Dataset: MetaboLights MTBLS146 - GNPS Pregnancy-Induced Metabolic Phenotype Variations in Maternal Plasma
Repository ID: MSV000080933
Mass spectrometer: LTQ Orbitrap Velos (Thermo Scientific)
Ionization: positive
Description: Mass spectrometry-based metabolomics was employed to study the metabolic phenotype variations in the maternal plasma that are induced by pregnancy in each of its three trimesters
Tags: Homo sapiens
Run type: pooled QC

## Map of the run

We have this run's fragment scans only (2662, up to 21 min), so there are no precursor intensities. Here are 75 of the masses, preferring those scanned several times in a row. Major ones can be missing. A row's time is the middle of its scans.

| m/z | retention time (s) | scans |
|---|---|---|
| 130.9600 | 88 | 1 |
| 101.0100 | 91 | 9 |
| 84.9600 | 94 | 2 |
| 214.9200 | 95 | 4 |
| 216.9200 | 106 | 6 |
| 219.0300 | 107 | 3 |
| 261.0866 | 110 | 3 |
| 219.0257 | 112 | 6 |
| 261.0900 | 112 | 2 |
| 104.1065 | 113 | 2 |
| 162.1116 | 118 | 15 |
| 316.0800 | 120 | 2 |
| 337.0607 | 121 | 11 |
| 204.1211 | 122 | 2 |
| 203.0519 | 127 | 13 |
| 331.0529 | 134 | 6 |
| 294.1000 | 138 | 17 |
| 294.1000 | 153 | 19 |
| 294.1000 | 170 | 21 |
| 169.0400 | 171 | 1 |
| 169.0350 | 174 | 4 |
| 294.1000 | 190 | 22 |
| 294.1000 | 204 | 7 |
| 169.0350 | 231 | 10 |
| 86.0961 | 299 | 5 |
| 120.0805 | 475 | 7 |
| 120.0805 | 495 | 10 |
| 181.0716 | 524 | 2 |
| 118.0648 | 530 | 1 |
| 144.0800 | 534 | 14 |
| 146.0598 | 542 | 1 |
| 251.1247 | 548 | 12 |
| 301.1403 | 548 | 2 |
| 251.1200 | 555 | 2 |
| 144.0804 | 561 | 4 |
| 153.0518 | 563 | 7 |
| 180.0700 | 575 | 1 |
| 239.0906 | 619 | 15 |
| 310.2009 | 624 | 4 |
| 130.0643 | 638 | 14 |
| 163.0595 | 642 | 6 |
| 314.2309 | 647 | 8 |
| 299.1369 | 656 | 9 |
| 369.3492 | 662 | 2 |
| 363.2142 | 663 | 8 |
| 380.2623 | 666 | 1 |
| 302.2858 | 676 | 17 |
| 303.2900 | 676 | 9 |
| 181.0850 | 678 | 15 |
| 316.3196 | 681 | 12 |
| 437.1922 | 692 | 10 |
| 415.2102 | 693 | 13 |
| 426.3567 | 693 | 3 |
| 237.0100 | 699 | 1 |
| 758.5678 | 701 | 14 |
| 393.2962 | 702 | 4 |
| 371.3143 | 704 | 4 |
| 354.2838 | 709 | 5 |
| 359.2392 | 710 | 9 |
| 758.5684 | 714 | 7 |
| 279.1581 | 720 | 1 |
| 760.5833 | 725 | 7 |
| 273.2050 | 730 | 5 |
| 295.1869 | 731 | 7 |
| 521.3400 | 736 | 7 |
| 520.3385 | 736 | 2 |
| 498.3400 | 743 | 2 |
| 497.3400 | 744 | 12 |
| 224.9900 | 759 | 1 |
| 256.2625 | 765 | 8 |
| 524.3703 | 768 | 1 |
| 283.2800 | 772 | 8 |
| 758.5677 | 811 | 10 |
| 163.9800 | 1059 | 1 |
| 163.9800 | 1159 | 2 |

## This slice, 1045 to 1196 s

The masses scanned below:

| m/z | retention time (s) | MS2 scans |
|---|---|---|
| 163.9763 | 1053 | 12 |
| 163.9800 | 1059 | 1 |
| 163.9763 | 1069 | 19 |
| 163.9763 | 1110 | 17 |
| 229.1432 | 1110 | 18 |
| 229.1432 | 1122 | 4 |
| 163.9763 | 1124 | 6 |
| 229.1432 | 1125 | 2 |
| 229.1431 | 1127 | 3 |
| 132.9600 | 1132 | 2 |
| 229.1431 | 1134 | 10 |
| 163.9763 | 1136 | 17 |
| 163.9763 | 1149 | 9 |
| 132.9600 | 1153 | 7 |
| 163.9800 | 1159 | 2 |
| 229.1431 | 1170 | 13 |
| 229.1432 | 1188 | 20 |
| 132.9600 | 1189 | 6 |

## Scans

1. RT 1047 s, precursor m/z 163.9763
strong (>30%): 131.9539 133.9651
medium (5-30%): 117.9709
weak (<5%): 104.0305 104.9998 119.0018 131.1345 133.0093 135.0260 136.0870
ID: Likely inorganic or metal-containing ion. Confidence 0.80.

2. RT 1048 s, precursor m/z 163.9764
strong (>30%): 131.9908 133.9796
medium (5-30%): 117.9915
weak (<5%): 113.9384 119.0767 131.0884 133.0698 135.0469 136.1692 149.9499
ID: Likely inorganic or metal-containing ion. This scan alone may not settle the call. Confidence 0.74.

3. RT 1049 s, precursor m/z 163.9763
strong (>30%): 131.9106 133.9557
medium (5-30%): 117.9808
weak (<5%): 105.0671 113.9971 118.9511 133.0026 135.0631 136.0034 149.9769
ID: Likely inorganic or metal-containing ion. This scan alone may not settle the call. Confidence 0.67.

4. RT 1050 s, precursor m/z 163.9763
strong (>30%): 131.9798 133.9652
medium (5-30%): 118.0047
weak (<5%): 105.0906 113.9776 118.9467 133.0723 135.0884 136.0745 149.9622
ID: Likely inorganic or metal-containing ion. This scan alone may not settle the call. Confidence 0.76.

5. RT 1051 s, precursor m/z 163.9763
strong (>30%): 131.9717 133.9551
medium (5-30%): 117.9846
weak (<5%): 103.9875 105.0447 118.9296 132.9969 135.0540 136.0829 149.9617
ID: Likely inorganic or metal-containing ion. Confidence 0.80.

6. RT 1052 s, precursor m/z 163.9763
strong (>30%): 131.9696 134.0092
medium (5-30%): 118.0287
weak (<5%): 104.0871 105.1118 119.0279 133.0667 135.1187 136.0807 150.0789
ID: Likely inorganic or metal-containing ion. This scan alone may not settle the call. Confidence 0.78.

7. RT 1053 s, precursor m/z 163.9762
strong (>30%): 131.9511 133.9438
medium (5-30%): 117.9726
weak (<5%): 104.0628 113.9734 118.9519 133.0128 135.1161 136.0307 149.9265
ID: Likely inorganic or metal-containing ion. This scan alone may not settle the call. Confidence 0.76.

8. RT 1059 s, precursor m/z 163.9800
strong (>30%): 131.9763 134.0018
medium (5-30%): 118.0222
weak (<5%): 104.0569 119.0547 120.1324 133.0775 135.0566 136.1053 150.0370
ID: Likely inorganic or metal-containing ion. This scan alone may not settle the call. Confidence 0.78.

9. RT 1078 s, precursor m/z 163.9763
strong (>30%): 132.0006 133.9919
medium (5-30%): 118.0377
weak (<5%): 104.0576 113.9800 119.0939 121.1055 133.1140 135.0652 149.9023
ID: Likely inorganic or metal-containing ion. This scan alone may not settle the call. Confidence 0.71.

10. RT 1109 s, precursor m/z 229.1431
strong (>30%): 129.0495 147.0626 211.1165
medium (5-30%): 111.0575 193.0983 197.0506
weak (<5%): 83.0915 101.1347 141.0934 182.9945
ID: Ion formula C12H21O4+; adduct and structure open. This scan alone may not settle the call. Some main peaks are unassigned, so the spectrum may be mixed.

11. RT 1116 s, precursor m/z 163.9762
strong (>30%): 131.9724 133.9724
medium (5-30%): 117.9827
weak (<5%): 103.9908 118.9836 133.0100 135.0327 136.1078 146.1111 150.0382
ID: Likely inorganic or metal-containing ion. This scan alone may not settle the call. Confidence 0.75.

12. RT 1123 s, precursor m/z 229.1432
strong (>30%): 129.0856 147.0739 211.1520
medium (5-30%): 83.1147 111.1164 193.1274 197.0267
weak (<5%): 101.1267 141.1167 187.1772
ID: Ion formula probably C12H21O4+. This scan alone may not settle the call. Some main peaks are unassigned, so the spectrum may be mixed.

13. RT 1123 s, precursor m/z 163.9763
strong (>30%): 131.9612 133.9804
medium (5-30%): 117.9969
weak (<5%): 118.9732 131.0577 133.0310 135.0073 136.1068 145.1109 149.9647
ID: Likely inorganic or metal-containing ion. This scan alone may not settle the call. Confidence 0.72.

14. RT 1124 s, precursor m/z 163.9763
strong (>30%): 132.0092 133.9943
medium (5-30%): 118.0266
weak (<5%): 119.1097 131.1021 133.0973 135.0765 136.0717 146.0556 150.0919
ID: Likely inorganic or metal-containing ion. This scan alone may not settle the call. Confidence 0.76.

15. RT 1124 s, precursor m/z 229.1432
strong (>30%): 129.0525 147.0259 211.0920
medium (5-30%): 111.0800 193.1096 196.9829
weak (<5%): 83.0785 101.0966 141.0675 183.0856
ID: Ion formula probably C12H21O4+. This scan alone may not settle the call. Some main peaks are unassigned, so the spectrum may be mixed.

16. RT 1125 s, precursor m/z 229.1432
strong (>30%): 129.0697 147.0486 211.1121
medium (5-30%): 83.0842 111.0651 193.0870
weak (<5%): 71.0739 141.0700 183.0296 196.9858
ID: Ion formula probably C12H21O4+. This scan alone may not settle the call. Some main peaks are unassigned, so the spectrum may be mixed.

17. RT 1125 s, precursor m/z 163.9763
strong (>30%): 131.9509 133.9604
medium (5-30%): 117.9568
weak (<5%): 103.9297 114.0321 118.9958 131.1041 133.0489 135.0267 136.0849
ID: Likely inorganic or metal-containing ion. Confidence 0.65.

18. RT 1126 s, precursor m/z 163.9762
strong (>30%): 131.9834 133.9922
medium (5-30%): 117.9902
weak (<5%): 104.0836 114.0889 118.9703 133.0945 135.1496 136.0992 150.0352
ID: Likely inorganic or metal-containing ion. This scan alone may not settle the call. Confidence 0.73.

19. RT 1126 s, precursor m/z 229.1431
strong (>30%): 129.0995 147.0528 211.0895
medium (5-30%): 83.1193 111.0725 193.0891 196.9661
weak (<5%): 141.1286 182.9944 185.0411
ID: Ion formula C12H21O4+; adduct and structure open. This scan alone may not settle the call. Some main peaks are unassigned, so the spectrum may be mixed.

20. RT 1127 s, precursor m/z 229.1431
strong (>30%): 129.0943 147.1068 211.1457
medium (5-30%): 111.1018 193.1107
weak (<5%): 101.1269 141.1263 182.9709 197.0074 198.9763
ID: Ion formula probably C12H21O4+. This scan alone may not settle the call. Some main peaks are unassigned, so the spectrum may be mixed.

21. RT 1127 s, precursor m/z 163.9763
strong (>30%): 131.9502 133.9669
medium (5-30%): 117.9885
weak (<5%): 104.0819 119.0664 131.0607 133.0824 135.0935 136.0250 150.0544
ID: Likely inorganic or metal-containing ion. This scan alone may not settle the call. Confidence 0.78.

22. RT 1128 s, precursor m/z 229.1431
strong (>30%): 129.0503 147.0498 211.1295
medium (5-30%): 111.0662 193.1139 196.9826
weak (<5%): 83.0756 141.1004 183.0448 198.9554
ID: Ion formula probably C12H21O4+. This scan alone may not settle the call.

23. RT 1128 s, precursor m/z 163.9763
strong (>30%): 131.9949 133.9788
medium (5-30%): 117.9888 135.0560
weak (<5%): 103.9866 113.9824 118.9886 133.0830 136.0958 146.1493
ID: Likely inorganic or metal-containing ion. This scan alone may not settle the call. Confidence 0.78.

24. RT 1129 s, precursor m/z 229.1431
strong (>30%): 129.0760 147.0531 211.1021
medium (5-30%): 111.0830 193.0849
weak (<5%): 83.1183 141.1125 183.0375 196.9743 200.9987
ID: Ion formula C12H21O4+; adduct and structure open. This scan alone may not settle the call. Some main peaks are unassigned, so the spectrum may be mixed.

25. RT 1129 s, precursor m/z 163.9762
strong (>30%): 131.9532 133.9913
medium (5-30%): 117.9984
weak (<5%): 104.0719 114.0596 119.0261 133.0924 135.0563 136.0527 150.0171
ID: Likely inorganic or metal-containing ion. This scan alone may not settle the call. Confidence 0.78.

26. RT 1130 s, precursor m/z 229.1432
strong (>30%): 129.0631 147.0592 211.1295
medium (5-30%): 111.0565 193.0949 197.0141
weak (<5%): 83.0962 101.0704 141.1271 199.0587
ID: Ion formula probably C12H21O4+. This scan alone may not settle the call.

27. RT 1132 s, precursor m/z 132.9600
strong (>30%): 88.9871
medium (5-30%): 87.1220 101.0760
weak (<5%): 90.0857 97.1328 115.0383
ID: Likely inorganic or metal-containing ion. This scan alone may not settle the call. Confidence 0.78.

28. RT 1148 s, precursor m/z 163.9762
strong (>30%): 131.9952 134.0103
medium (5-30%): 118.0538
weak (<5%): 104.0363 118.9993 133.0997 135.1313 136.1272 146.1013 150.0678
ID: Likely inorganic or metal-containing ion. This scan alone may not settle the call. Confidence 0.76.

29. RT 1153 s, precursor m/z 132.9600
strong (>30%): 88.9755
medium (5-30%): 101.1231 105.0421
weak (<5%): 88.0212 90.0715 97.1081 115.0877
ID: Likely inorganic or metal-containing ion. This scan alone may not settle the call. Confidence 0.78.

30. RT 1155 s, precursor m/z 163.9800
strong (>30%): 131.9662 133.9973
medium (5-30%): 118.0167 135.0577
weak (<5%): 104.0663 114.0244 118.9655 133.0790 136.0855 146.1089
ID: Likely inorganic or metal-containing ion. This scan alone may not settle the call. Confidence 0.78.

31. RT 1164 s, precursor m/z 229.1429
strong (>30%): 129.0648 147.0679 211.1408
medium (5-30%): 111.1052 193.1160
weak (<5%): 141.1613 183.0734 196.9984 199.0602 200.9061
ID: Ion formula probably C12H21O4+. This scan alone may not settle the call. Some main peaks are unassigned, so the spectrum may be mixed.

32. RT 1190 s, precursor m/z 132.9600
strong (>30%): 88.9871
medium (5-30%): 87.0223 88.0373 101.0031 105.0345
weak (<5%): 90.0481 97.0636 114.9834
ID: Likely inorganic or metal-containing ion. This scan alone may not settle the call. Confidence 0.78.

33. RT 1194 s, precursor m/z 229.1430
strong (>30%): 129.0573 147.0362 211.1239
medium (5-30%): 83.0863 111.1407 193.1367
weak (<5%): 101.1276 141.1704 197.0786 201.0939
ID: Ion formula probably C12H21O4+. This scan alone may not settle the call. Some main peaks are unassigned, so the spectrum may be mixed.

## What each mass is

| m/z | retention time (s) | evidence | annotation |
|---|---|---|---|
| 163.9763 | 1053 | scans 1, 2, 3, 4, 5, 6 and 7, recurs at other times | probably an inorganic or metal-containing ion (perhaps background, or a peak's tail) |
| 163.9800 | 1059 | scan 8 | probably an inorganic or metal-containing ion |
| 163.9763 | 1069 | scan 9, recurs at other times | probably an inorganic or metal-containing ion (perhaps background, or a peak's tail) |
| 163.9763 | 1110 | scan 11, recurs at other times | probably an inorganic or metal-containing ion (perhaps background, or a peak's tail) |
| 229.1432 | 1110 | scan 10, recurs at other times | probably C12H21O4+ (the spectrum may be mixed) (perhaps background, or a peak's tail) |
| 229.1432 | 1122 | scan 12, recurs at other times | tentatively C12H21O4+ (the spectrum may be mixed) (perhaps background, or a peak's tail) |
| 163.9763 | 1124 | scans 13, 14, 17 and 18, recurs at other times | probably an inorganic or metal-containing ion (perhaps background, or a peak's tail) |
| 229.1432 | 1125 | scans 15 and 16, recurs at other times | tentatively C12H21O4+ (the spectrum may be mixed) (perhaps background, or a peak's tail) |
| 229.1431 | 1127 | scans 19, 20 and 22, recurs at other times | probably C12H21O4+ (the spectrum may be mixed) (perhaps background, or a peak's tail) |
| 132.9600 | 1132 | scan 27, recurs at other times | probably an inorganic or metal-containing ion (perhaps background, or a peak's tail) |
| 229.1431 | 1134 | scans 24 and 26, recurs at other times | probably C12H21O4+ (the spectrum may be mixed) (perhaps background, or a peak's tail) |
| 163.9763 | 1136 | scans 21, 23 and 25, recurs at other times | probably an inorganic or metal-containing ion (perhaps background, or a peak's tail) |
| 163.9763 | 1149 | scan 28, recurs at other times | probably an inorganic or metal-containing ion (perhaps background, or a peak's tail) |
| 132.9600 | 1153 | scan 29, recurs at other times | probably an inorganic or metal-containing ion (perhaps background, or a peak's tail) |
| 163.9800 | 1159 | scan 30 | probably an inorganic or metal-containing ion |
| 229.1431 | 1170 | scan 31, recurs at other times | tentatively C12H21O4+ (the spectrum may be mixed) (perhaps background, or a peak's tail) |
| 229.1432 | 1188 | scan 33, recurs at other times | tentatively C12H21O4+ (the spectrum may be mixed) (perhaps background, or a peak's tail) |
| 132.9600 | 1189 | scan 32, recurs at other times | probably an inorganic or metal-containing ion (perhaps background, or a peak's tail) |